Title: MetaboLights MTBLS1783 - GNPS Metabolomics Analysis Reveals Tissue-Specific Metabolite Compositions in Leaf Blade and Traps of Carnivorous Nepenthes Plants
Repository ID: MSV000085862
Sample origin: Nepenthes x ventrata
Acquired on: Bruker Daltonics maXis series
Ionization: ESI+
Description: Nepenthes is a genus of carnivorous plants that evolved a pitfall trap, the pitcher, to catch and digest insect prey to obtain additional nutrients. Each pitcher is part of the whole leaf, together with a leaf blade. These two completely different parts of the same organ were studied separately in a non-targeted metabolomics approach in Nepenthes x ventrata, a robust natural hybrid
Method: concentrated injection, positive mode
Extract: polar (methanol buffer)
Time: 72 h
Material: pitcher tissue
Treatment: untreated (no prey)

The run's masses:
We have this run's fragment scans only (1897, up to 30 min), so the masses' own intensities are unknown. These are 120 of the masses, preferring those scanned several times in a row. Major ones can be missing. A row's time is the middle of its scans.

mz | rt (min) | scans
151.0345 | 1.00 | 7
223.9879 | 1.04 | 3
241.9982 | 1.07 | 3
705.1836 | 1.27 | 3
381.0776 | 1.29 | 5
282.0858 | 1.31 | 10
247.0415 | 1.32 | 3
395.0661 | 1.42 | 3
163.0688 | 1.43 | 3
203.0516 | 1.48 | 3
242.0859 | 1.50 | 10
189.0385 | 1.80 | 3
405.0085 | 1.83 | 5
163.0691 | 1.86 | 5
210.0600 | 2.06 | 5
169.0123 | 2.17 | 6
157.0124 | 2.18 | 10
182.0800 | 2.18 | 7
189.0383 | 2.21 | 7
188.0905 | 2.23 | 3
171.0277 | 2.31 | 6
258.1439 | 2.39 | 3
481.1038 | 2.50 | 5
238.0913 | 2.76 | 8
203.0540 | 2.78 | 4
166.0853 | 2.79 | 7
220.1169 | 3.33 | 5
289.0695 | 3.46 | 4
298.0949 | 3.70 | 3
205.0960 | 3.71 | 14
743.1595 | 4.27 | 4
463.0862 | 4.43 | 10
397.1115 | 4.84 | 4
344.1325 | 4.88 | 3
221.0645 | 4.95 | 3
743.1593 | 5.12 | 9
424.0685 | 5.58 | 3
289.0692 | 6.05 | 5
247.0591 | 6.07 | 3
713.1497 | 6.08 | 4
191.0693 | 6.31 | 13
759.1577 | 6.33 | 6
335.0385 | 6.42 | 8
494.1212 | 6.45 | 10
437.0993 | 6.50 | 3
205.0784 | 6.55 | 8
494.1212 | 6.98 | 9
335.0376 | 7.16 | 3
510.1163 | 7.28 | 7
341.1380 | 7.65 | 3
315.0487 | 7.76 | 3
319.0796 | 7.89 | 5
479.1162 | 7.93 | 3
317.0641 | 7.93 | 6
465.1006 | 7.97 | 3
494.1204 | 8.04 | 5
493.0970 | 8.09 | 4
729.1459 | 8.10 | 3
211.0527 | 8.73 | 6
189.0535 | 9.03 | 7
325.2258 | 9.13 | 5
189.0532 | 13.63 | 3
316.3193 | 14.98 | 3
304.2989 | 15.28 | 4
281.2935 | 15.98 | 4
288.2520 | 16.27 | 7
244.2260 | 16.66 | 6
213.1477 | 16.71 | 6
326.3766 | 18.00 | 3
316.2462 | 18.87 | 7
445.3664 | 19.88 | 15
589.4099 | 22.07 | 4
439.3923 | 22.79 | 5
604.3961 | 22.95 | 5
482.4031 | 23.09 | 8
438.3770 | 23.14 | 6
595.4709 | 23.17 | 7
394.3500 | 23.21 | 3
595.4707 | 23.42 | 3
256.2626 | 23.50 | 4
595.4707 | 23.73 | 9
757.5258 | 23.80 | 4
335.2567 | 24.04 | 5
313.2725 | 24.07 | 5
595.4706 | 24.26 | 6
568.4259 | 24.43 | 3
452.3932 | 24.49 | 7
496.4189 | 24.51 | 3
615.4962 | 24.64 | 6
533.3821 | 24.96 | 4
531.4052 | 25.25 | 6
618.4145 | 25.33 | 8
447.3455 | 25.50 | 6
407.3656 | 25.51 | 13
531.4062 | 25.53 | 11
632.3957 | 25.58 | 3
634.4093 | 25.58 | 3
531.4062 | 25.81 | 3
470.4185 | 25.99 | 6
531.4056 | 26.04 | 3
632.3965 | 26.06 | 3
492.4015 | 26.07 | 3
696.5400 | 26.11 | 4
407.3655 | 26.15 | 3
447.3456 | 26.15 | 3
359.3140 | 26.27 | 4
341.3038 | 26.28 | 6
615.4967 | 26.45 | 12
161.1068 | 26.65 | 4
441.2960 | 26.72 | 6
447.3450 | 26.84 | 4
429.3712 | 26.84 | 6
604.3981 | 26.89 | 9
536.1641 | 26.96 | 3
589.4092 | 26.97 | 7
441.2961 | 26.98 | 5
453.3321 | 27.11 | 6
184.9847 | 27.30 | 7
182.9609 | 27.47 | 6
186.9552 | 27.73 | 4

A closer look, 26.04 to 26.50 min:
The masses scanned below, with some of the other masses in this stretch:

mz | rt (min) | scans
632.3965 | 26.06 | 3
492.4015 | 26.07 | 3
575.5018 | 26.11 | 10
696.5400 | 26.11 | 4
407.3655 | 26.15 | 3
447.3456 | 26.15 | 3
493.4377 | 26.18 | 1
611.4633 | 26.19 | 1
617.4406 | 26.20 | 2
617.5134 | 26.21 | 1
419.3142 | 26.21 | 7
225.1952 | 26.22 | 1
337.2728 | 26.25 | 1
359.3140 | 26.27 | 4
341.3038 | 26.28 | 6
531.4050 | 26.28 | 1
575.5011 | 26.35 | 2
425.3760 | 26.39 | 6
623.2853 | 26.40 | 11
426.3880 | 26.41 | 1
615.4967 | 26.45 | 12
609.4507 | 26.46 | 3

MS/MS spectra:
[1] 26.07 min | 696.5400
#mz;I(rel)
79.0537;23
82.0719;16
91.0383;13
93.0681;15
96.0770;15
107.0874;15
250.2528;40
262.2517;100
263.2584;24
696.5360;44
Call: Likely formula C40H73NO8 ([M+H]+, ion C40H74NO8+). Likely class: Sphingolipids.
Peak formulas, by exact mass:
  m/z 696.5360 precursor
  m/z 262.2517 C18H32N+
  m/z 250.2528 C17H32N+
  m/z 91.0383 C3H7O3+
  m/z 79.0537 C6H7+

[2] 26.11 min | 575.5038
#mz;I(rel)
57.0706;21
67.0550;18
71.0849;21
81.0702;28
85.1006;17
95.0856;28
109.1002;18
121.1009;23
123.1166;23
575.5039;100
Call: Ion formula probably C37H67O4+. A better scan would help confirm this.
Peak formulas, by exact mass:
  m/z 575.5039 precursor
  m/z 123.1166 C9H15+
  m/z 121.1009 C9H13+
  m/z 109.1002 C8H13+
  m/z 95.0856 C7H11+
  m/z 85.1006 C6H13+
  m/z 81.0702 C6H9+
  m/z 71.0849 C5H11+
  m/z 67.0550 C5H7+
  m/z 57.0706 C4H9+

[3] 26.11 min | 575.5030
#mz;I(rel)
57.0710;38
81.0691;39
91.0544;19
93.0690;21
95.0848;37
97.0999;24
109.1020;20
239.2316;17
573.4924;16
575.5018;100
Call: Ion formula C37H67O4+; adduct and structure open. A better scan would help confirm this.

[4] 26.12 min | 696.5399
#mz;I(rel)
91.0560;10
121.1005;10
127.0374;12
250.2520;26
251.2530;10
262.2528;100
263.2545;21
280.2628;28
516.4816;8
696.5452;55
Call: Likely formula C40H73NO8 ([M+H]+, ion C40H74NO8+). Likely class: Sphingolipids.
Peak formulas, by exact mass:
  m/z 696.5452 precursor
  m/z 280.2628 C18H34NO+
  m/z 262.2528 C18H32N+
  m/z 250.2520 C17H32N+
  m/z 121.1005 C9H13+

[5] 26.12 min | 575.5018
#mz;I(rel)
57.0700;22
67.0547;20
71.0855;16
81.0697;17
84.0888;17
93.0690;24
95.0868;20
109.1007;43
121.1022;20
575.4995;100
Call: Ion formula probably C37H67O4+.

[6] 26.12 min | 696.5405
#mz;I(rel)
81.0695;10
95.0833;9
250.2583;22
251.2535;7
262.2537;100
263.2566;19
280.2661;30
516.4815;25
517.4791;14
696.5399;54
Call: Likely formula C40H73NO8 ([M+H]+, ion C40H74NO8+). Likely class: Sphingolipids. A better scan would help confirm this.
Peak formulas, by exact mass:
  m/z 696.5399 precursor
  m/z 262.2537 C18H32N+
  m/z 81.0695 C6H9+

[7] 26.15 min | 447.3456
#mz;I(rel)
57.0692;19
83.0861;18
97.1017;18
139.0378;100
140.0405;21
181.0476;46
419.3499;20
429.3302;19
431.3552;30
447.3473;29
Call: Ion formula probably C28H47O4+.

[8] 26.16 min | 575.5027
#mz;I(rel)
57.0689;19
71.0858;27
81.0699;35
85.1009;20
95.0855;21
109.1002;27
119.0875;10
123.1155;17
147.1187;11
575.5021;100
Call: Ion formula probably C37H67O4+.

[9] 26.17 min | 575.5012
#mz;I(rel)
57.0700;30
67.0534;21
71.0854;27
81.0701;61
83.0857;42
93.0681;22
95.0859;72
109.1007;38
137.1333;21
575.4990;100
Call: Ion formula C37H67O4+; adduct and structure open. A better scan would help confirm this.
Peak formulas, by exact mass:
  m/z 137.1333 C10H17+
  m/z 109.1007 C8H13+
  m/z 95.0859 C7H11+
  m/z 83.0857 C6H11+
  m/z 81.0701 C6H9+
  m/z 71.0854 C5H11+
  m/z 67.0534 C5H7+
  m/z 57.0700 C4H9+

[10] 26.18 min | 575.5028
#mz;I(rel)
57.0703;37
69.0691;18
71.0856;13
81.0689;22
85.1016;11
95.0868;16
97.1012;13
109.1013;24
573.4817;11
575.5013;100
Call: Ion formula C37H67O4+; adduct and structure open. A better scan would help confirm this.
Peak formulas, by exact mass:
  m/z 575.5013 precursor
  m/z 109.1013 C8H13+
  m/z 97.1012 C7H13+
  m/z 85.1016 C6H13+
  m/z 81.0689 C6H9+
  m/z 71.0856 C5H11+
  m/z 69.0691 C5H9+
  m/z 57.0703 C4H9+

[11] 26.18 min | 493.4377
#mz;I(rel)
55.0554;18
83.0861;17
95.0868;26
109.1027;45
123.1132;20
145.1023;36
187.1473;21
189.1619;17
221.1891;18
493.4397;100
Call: Ion formula probably C35H57O+. A better scan would help confirm this.

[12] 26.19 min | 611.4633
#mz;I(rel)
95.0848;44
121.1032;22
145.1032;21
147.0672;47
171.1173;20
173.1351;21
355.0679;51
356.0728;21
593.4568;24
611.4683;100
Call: Ion formula probably C39H63O5+.

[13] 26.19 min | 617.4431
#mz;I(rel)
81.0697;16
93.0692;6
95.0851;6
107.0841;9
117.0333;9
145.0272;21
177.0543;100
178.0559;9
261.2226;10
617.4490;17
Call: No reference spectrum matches. No confident formula. By mass alone: 95.0851 C7H11+, 93.0692 C7H9+, 81.0697 C6H9+.

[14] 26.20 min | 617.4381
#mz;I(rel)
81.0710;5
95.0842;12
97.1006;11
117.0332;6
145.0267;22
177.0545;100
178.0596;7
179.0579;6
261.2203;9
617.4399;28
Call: Likely formula C37H60O7 ([M+H]+, ion C37H61O7+). A better scan would help confirm this.
Structure candidates for C37H60O7 [M+H]+, most likely first:
  COc1cc(C=CC(=O)OCC2COC(=O)CCCCCCCCCCCCCCCCCCCCCCCO2)ccc1O (0.28)
  not listed (0.72)
Peak formulas, by exact mass:
  m/z 617.4399 precursor
  m/z 261.2203 C18H29O+
  m/z 177.0545 C10H9O3+
  m/z 117.0332 C8H5O+
  m/z 97.1006 C7H13+

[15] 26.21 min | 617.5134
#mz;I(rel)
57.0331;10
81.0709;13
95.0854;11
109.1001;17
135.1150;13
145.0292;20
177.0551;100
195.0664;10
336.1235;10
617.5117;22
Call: Ion formula probably C39H69O5+.
Peak formulas, by exact mass:
  m/z 617.5117 precursor
  m/z 177.0551 C10H9O3+
  m/z 145.0292 C9H5O2+
  m/z 109.1001 C8H13+
  m/z 95.0854 C7H11+
  m/z 57.0331 C3H5O+

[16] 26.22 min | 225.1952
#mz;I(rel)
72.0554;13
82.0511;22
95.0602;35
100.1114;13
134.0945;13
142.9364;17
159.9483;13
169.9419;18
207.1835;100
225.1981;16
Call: Ion formula probably C13H25N2O+. A better scan would help confirm this.

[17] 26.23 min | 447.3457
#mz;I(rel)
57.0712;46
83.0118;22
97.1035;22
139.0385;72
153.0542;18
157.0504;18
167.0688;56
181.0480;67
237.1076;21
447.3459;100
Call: Ion formula C28H47O4+; adduct and structure open. A better scan would help confirm this.

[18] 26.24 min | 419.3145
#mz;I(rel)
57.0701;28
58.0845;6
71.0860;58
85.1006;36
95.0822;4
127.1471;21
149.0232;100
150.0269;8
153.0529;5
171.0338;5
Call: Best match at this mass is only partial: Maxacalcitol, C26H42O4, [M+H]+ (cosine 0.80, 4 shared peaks). Candidate ion formulas, none certain: C26H43O4+, score 0.72. Assuming C26H43O4+: peaks explained: 149.0232 C8H5O3+, 127.1471 C9H19+, 85.1006 C6H13+, 71.0860 C5H11+, 57.0701 C4H9+.

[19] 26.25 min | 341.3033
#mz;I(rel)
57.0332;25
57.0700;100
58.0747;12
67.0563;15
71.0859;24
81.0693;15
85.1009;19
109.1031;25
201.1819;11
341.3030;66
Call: Likely the lipid MG 18:0 (C21H42O4, [M+H-H2O]+).
Peak formulas, by exact mass:
  m/z 341.3030 precursor
  m/z 85.1009 C6H13+
  m/z 81.0693 C6H9+
  m/z 71.0859 C5H11+
  m/z 57.0700 C4H9+
  m/z 57.0332 C3H5O+

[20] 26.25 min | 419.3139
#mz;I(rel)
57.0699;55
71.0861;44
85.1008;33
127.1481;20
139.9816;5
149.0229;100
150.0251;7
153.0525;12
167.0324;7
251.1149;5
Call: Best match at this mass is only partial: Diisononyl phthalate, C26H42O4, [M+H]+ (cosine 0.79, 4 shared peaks). No confident formula. By mass alone: 127.1481 C9H19+, 85.1008 C6H13+, 71.0861 C5H11+, 57.0699 C4H9+.

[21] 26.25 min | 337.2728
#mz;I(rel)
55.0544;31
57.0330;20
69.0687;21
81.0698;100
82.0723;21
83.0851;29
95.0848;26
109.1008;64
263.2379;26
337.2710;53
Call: A weak lead: MG 18:2, C21H38O4, [M+H-H2O]+.
Peak formulas, by exact mass:
  m/z 337.2710 precursor
  m/z 263.2379 C18H31O+ (C3H6O2 lost)
  m/z 109.1008 C8H13+
  m/z 95.0848 C7H11+
  m/z 83.0851 C6H11+
  m/z 81.0698 C6H9+
  m/z 69.0687 C5H9+
  m/z 57.0330 C3H5O+
  m/z 55.0544 C4H7+

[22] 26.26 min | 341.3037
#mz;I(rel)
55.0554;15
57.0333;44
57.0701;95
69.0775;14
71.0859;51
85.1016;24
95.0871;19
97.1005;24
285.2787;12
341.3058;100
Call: Likely formula C21H40O3 ([M+H]+, ion C21H41O3+).
Structure candidates for C21H40O3 [M+H]+, most likely first:
  CC(CCC(C(=O)OCC1CO1)C(C)CC(C)(C)C)CC(C)(C)C (0.16)
  Glycidyl stearate, CCCCCCCCCCCCCCCCCC(=O)OCC1CO1 (0.05)
  oxiran-2-ylmethyl 8-methyl-2-(4-methylhexyl)decanoate, CCC(C)CCCCCC(CCCC(C)CC)C(=O)OCC1CO1 (0.03)
  oxiran-2-ylmethyl 2-octyldecanoate, CCCCCCCCC(CCCCCCCC)C(=O)OCC1CO1 (0.03)
  not listed (0.73)
Peak formulas, by exact mass:
  m/z 341.3058 precursor
  m/z 285.2787 C18H37O2+ (C3H4O lost)
  m/z 97.1005 C7H13+
  m/z 85.1016 C6H13+
  m/z 71.0859 C5H11+
  m/z 57.0701 C4H9+
  m/z 57.0333 C3H5O+

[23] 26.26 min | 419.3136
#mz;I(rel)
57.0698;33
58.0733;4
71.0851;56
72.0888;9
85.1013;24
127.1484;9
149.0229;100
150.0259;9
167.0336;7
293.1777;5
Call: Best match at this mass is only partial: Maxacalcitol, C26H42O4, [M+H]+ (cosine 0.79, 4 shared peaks). Candidate ion formulas, none certain: C26H43O4+, score 0.77. The first would be C26H42O4 as [M+H]+. Assuming C26H43O4+: assigned ions: 167.0336 C8H7O4+, 149.0229 C8H5O3+, 127.1484 C9H19+, 85.1013 C6H13+, 71.0851 C5H11+, 57.0698 C4H9+.

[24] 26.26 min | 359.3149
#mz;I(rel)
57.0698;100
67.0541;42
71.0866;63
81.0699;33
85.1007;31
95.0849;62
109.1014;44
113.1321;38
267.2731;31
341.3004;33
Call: Comes out with scan 19, and together they fit one molecule, C21H42O4, as [M+H-H2O]+ there and [M+H]+ here. The ion is then C21H43O4+.
Peak formulas, by exact mass:
  m/z 113.1321 C8H17+
  m/z 109.1014 C8H13+
  m/z 95.0849 C7H11+
  m/z 85.1007 C6H13+
  m/z 81.0699 C6H9+
  m/z 67.0541 C5H7+
  m/z 57.0698 C4H9+

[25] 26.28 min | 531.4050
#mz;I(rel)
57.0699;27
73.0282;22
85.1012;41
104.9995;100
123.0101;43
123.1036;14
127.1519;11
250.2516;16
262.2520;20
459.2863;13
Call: [M+H]+ of C30H58O5S; a weak lead is CCCCCCCCCCCCOC(=O)CCSCCC(=O)OCCCCCCC(O)CCCCC or something close to it.
Peak formulas, by exact mass:
  m/z 123.0101 C3H7O3S+
  m/z 104.9995 C3H5O2S+
  m/z 85.1012 C6H13+
  m/z 73.0282 C3H5O2+
  m/z 57.0699 C4H9+

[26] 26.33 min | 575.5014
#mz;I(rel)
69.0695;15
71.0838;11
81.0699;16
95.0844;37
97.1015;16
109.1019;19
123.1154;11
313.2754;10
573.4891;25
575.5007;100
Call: Ion formula C37H67O4+; adduct and structure open. A better scan would help confirm this.

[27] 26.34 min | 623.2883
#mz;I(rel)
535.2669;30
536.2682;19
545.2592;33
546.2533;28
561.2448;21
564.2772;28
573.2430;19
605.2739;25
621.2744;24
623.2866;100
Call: Ion formula probably C35H44ClN2O6+. A better scan would help confirm this.
Peak formulas, by exact mass:
  m/z 623.2866 precursor
  m/z 605.2739 C35H42ClN2O5+ (H2O lost)
  m/z 564.2772 C33H41ClN2O4+•
  m/z 546.2533 C34H39ClO4+•
  m/z 545.2592 C33H38ClN2O3+ (C2H6O3 lost)

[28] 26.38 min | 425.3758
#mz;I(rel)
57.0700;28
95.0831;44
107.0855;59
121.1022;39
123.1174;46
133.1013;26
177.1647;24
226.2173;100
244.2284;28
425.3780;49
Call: Ion formula C30H49O+; adduct and structure open.

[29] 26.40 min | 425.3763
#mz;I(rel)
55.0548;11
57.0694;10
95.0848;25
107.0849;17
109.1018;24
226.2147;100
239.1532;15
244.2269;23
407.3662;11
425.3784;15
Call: Ion formula probably C30H49O+. Much of the strong signal is not assigned to this ion.

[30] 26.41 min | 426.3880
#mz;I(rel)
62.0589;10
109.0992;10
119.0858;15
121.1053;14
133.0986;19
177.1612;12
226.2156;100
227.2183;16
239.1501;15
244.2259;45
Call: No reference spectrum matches. No confident formula. By mass alone: 119.0858 C9H11+, 62.0589 C2H8NO+.

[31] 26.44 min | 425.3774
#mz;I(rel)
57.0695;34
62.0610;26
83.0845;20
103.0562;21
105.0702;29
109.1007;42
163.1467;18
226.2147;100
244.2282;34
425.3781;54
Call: Ion formula C30H49O+; adduct and structure open. A better scan would help confirm this.

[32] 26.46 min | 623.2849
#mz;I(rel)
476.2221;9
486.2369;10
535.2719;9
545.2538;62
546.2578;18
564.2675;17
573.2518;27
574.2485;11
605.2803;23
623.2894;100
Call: Ion formula probably C36H39N4O6+. Likely class: Tetrapyrroles and derivatives.
Structure candidates for C36H38N4O6 [M+H]+, most likely first:
  CCC1=C(C)C(=O)NC1=Cc1[nH]c(C#CC#Cc2[nH]c(C=C3NC(=O)C(C)=C3CC)c(C)c2CCC(=O)O)c(CCC(=O)O)c1C (0.09)
  C=CC1=C(C)c2cc3nc(c(CC(=O)OC)c4[nH]c(cc5[nH]c(cc1n2)c(C)c5CC)c(C)c4C(=O)O)C(C=CC(=O)OC)C3C (0.05)
  not listed (0.86)
Peak formulas, by exact mass:
  m/z 573.2518 C35H33N4O4+
  m/z 545.2538 C34H33N4O3+ (C2H6O3 lost)
  m/z 535.2719 C33H35N4O3+ (C3H4O3 lost)
  m/z 486.2369 C29H32N3O4+ (C7H7NO2 lost)
  m/z 476.2221 C32H30NO3+ (C4H9N3O3 lost)

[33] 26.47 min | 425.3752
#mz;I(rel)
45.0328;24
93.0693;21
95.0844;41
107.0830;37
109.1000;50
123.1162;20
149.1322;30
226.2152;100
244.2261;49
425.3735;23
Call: Ion formula C30H49O+; adduct and structure open. Likely class: Prenol lipids.
Peak formulas, by exact mass:
  m/z 425.3735 precursor
  m/z 149.1322 C11H17+
  m/z 123.1162 C9H15+
  m/z 109.1000 C8H13+
  m/z 95.0844 C7H11+
  m/z 93.0693 C7H9+
  m/z 45.0328 C2H5O+

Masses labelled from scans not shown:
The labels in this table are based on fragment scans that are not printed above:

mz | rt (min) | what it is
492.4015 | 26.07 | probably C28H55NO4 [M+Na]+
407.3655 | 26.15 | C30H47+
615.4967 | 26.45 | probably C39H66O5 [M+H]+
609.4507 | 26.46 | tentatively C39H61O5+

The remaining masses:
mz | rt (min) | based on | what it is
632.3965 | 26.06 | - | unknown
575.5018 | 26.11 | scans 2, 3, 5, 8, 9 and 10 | tentatively C37H67O4+
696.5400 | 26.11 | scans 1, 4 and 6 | probably C40H73NO8 [M+H]+
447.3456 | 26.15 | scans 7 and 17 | tentatively C28H47O4+
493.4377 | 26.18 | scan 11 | tentatively C35H57O+
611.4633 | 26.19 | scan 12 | tentatively C39H63O5+
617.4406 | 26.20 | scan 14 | probably C37H60O7 [M+H]+
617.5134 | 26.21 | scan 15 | tentatively C39H69O5+
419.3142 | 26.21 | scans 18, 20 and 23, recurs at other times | unknown (perhaps background, or a peak's tail)
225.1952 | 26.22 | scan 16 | tentatively C13H25N2O+
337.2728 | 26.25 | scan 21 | tentatively MG 18:2, C21H38O4 [M+H-H2O]+
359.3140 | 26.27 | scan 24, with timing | probably [M+H]+ of the molecule that gives 341.3038 (likely MG 18:0)
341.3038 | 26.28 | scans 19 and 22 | likely MG 18:0, C21H42O4 [M+H-H2O]+
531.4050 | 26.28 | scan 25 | tentatively CCCCCCCCCCCCOC(=O)CCSCCC(=O)OCCCCCCC(O)CCCCC or an isomer, C30H58O5S [M+H]+, usually a lab contaminant
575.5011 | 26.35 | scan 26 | probably C37H67O4+
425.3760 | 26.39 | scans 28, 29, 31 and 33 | probably C30H49O+
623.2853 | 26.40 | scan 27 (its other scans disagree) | tentatively C35H44ClN2O6+
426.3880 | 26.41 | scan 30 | unknown

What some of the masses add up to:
- At 26.28 min, 2 masses probably come from one molecule, likely MG 18:0 (C21H42O4): 341.3038 [M+H-H2O]+ and 359.3140 [M+H]+.